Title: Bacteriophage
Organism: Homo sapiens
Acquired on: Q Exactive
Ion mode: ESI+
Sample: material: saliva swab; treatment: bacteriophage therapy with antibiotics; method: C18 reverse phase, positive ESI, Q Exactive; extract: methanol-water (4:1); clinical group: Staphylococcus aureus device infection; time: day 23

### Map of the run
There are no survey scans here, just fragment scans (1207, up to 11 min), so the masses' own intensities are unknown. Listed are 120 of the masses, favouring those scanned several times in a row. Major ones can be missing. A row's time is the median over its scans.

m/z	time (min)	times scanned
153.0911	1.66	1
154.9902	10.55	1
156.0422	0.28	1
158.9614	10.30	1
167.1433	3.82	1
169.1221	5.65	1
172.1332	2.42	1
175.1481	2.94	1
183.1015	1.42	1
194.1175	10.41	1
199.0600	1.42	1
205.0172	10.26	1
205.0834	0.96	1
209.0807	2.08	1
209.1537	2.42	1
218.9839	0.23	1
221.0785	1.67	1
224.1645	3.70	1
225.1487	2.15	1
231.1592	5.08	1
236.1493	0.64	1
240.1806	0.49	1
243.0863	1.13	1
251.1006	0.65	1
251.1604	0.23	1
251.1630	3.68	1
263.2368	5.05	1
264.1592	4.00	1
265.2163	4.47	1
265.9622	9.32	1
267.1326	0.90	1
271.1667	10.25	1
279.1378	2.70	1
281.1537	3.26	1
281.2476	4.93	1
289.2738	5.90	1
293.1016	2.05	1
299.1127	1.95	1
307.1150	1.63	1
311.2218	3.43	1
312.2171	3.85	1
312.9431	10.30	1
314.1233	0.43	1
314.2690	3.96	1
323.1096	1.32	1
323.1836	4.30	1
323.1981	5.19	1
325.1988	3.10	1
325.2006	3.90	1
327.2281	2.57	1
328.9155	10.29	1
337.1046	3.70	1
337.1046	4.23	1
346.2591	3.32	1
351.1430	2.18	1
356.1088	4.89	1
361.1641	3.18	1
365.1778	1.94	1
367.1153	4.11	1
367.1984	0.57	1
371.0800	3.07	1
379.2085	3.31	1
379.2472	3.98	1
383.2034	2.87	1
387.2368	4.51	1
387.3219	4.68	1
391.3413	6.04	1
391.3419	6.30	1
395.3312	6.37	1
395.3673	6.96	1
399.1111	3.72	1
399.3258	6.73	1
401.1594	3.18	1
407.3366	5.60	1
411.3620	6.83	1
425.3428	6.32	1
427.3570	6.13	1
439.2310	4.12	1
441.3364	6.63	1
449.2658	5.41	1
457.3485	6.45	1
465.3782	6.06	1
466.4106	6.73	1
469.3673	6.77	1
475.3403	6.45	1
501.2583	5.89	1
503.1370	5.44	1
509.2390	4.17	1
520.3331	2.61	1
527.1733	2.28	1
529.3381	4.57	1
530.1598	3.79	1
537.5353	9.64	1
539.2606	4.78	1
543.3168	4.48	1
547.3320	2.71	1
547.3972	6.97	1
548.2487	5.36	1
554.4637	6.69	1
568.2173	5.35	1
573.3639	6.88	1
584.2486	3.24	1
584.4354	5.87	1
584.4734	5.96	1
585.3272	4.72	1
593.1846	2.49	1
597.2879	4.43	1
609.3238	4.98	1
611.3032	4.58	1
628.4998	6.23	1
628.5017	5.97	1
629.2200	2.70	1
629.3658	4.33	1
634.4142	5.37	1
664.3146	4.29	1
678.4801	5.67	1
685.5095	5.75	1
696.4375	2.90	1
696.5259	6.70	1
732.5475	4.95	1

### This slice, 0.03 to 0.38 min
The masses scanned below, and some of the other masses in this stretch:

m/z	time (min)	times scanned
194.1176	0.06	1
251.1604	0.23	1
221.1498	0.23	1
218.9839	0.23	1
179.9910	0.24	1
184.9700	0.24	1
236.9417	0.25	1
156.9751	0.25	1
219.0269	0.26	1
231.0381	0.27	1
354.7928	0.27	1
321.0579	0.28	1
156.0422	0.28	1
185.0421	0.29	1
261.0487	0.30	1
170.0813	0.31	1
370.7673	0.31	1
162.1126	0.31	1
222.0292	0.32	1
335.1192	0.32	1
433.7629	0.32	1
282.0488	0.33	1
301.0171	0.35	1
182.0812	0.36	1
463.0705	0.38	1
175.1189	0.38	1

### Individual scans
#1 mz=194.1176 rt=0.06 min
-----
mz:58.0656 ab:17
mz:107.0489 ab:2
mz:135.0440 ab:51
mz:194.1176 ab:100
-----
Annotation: Likely formula C11H16NO2 ([M]+, ion C11H16NO2+). (p = 0.88).
Assigned peaks:
  194.1176 = C11H16NO2+ (precursor)
  135.0440 = C8H7O2+ loss of C3H9N
  58.0656 = C3H8N+ loss of C8H8O2
Ranked candidates for C11H16NO2 [M]+:
  (4-carboxyphenyl)methyl-trimethylazanium, C[N+](C)(C)Cc1ccc(C(=O)O)cc1: 51%
  (3-carboxyphenyl)methyl-trimethylazanium, C[N+](C)(C)Cc1cccc(C(=O)O)c1: 6%
  none of these: 43%

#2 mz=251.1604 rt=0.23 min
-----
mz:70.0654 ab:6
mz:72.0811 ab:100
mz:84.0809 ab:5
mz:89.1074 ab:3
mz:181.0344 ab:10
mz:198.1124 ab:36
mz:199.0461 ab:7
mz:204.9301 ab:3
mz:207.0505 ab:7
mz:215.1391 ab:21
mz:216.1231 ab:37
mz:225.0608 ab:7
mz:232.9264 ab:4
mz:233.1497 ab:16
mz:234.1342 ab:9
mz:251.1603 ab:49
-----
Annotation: Likely formula C10H22N2O5 ([M+H]+, ion C10H23N2O5+). (p = 0.98).
Assigned peaks:
  251.1603 = C10H23N2O5+ (precursor)
  234.1342 = C10H20NO5+ loss of NH3
  233.1497 = C10H21N2O4+ loss of H2O
  216.1231 = C10H18NO4+ loss of H2O + NH3
  215.1391 = C10H19N2O3+ loss of 2 H2O
  198.1124 = C10H16NO3+ loss of 2 H2O + NH3
  84.0809 = C5H10N+ loss of C5H13NO5
  72.0811 = C4H10N+ loss of C6H13NO5
  70.0654 = C4H8N+ loss of C6H15NO5
Ranked candidates for C10H22N2O5 [M+H]+:
  NCCCCNCC(=O)C(O)C(O)C(O)CO (in silico): 5%
  NCCCCNC1C(O)OC(CO)C(O)C1O (in silico): 4%
  NCCCCNCC1(O)OC(CO)C(O)C1O (in silico): 4%
  NCCCCNC(C=O)C(O)C(O)C(O)CO (in silico): 3%
  none of these: 84%

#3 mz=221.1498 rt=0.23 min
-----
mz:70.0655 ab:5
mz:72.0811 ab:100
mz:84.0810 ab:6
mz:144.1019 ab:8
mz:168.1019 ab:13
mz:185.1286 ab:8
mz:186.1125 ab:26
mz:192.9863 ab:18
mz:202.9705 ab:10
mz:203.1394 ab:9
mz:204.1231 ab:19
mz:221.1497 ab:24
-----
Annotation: Likely formula C9H20N2O4 ([M+H]+, ion C9H21N2O4+). (p = 0.97).
Assigned peaks:
  221.1497 = C9H21N2O4+ (precursor)
  204.1231 = C9H18NO4+ loss of NH3
  203.1394 = C9H19N2O3+ loss of H2O
  186.1125 = C9H16NO3+ loss of H2O + NH3
  185.1286 = C9H17N2O2+ loss of 2 H2O
  168.1019 = C9H14NO2+ loss of 2 H2O + NH3
  144.1019 = C7H14NO2+ loss of C2H7NO2
  84.0810 = C5H10N+ loss of C4H11NO4
  72.0811 = C4H10N+ loss of C5H11NO4
  70.0655 = C4H8N+ loss of C5H13NO4
Ranked candidates for C9H20N2O4 [M+H]+:
  NCCCCNCC(=O)C(O)C(O)CO (in silico): 18%
  2-(4-aminobutylamino)oxane-3,4,5-triol, NCCCCNC1OCC(O)C(O)C1O: 7%
  none of these: 75%

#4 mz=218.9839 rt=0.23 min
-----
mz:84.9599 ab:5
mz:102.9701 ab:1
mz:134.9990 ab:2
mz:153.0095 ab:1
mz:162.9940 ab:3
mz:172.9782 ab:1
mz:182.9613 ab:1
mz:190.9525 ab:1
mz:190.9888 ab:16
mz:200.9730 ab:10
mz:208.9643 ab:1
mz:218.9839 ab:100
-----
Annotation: Reads as inorganic or metal-containing ion. A better scan would help confirm this. (p = 0.78)

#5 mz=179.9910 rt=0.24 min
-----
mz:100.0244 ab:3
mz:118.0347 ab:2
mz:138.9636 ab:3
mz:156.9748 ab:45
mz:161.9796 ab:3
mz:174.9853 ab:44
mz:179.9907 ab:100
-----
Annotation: Reads as inorganic or metal-containing ion. (p = 0.80)

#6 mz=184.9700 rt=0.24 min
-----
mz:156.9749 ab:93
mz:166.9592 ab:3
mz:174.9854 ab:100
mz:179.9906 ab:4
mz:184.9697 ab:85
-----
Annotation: Reads as inorganic or metal-containing ion. (p = 0.80)

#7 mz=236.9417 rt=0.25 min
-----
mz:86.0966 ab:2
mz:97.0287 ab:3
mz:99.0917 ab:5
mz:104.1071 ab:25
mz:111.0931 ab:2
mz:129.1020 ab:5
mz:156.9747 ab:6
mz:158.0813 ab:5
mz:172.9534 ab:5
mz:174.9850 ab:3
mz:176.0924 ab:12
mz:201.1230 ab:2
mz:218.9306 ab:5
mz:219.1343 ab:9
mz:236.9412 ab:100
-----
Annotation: Reads as inorganic or metal-containing ion. A better scan would help confirm this. (p = 0.78)

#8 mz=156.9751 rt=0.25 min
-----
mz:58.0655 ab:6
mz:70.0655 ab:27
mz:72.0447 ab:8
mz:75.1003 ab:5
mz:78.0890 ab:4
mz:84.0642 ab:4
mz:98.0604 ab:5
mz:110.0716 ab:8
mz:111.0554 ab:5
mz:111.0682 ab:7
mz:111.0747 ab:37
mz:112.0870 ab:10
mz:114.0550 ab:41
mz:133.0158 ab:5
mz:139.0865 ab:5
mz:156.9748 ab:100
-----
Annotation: No confident formula. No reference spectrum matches.

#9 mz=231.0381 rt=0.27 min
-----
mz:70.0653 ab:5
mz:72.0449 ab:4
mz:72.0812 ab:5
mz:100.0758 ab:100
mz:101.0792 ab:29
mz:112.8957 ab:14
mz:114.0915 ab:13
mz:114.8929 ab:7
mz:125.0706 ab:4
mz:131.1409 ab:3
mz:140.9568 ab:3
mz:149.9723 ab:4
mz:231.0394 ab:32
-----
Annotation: No confident formula. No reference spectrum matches.

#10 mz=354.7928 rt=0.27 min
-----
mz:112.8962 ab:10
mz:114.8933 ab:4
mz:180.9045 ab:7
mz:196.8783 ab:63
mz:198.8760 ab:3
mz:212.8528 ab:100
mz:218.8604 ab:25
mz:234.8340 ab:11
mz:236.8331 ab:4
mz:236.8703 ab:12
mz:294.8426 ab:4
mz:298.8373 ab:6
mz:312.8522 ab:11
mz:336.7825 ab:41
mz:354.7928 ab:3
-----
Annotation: Reads as inorganic or metal-containing ion. (p = 0.80)

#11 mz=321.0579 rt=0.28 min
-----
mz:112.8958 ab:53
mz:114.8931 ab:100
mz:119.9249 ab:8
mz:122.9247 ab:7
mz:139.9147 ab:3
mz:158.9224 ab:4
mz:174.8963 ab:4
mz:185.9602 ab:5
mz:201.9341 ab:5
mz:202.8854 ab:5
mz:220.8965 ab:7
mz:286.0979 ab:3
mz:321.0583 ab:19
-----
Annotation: Reads as inorganic or metal-containing ion. (p = 0.80)

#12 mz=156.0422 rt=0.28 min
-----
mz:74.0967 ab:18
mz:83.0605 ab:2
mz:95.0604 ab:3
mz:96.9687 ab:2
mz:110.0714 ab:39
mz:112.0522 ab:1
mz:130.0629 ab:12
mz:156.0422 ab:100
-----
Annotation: Best ion formula, uncertain: C3H11NO4P+. The call may need more than this one scan.

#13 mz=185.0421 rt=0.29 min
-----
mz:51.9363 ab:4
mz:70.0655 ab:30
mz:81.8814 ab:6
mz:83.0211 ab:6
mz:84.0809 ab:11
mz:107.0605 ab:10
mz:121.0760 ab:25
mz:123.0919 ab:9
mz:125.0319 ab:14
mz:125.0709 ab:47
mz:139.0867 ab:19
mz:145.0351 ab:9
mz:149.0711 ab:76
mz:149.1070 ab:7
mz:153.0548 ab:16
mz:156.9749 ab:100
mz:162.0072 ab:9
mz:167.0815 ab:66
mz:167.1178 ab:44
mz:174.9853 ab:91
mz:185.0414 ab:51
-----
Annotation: Best ion formula, uncertain: C4H5N6O3+. Possibly formed in the source. Some main peaks are unassigned, so the spectrum may be mixed.

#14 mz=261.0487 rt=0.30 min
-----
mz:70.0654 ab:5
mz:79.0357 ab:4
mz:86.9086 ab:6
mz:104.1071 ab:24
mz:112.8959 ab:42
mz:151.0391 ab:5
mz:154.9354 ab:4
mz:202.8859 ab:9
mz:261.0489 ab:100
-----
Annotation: Low-mass fragments fit 70.0654 C4H8N+. No confident formula. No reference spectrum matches.

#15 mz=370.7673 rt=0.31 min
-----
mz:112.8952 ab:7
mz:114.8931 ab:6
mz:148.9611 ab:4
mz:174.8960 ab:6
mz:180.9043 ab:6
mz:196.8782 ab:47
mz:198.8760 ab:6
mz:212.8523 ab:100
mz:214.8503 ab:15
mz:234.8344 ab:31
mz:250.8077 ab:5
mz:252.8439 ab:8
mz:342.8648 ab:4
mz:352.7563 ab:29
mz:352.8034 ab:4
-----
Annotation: Reads as inorganic or metal-containing ion. (p = 0.80)

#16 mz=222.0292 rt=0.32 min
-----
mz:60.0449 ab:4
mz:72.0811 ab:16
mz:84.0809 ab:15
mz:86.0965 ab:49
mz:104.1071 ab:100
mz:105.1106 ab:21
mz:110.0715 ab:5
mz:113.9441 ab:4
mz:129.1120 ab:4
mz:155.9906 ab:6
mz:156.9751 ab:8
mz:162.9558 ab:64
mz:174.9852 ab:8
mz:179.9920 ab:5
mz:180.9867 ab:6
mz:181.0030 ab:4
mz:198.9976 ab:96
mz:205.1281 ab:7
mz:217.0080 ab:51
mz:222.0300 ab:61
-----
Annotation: [M+K]+ of C5H14NO4P: Phosphocholine, C[N+](C)(C)CCOP(=O)([O-])O. (p = 0.94).
Assigned peaks:
  222.0300 = C5H14KNO4P+ (precursor)
  181.0030 = C3H11KO4P+ loss of C2H3N
  162.9558 = C2H5KO4P+ loss of C3H9N
  104.1071 = C5H14NO+ choline
  86.0965 = C5H12N+ loss of H2KO4P
  84.0809 = C5H10N+
  72.0811 = C4H10N+ loss of CH4KO4P
  60.0449 = C2H6NO+ loss of C3H8KO3P
Ranked candidates for C5H14NO4P [M+K]+:
  Phosphocholine, C[N+](C)(C)CCOP(=O)([O-])O: 94%
  none of these: 6%

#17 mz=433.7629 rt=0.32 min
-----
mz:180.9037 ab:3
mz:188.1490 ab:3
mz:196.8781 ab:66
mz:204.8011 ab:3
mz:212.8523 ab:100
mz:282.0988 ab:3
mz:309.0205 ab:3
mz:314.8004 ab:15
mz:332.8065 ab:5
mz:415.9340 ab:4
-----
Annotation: Reads as inorganic or metal-containing ion. (p = 0.80)

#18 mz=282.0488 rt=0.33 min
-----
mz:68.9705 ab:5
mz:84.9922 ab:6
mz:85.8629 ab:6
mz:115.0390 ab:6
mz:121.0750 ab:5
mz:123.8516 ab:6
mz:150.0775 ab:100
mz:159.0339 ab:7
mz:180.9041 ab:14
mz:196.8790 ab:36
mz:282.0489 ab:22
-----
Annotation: Low-mass fragments fit 150.0775 C6H8N5+, 115.0390 C5H7O3+. No confident formula. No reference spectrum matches.

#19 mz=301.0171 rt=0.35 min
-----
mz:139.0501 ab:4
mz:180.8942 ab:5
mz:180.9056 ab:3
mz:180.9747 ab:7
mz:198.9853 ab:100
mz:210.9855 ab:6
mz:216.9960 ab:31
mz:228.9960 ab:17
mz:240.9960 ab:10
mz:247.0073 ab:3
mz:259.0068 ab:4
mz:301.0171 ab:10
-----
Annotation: Reads as inorganic or metal-containing ion. A better scan would help confirm this. (p = 0.56)

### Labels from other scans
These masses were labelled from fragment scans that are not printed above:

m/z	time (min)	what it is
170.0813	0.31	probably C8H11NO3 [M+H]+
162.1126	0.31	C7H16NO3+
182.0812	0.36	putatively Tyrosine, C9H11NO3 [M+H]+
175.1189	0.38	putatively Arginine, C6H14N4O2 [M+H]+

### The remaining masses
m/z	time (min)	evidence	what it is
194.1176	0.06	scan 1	probably C11H16NO2 [M]+
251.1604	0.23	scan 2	probably C10H22N2O5 [M+H]+
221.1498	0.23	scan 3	probably C9H20N2O4 [M+H]+
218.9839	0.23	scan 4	probably an inorganic or metal-containing ion
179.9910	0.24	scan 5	probably an inorganic or metal-containing ion
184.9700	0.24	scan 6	probably an inorganic or metal-containing ion
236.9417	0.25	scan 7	probably an inorganic or metal-containing ion
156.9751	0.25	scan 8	unknown
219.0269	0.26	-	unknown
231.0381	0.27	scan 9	unknown
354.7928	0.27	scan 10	probably an inorganic or metal-containing ion
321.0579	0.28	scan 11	probably an inorganic or metal-containing ion
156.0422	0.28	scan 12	tentatively C3H11NO4P+
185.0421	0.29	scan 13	tentatively C4H5N6O3+ (the spectrum may be mixed)
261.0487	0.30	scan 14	unknown
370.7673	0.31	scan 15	probably an inorganic or metal-containing ion
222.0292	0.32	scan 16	Phosphocholine, C5H14NO4P [M+K]+
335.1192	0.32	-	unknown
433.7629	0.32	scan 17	probably an inorganic or metal-containing ion
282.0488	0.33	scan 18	unknown
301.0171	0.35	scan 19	probably an inorganic or metal-containing ion
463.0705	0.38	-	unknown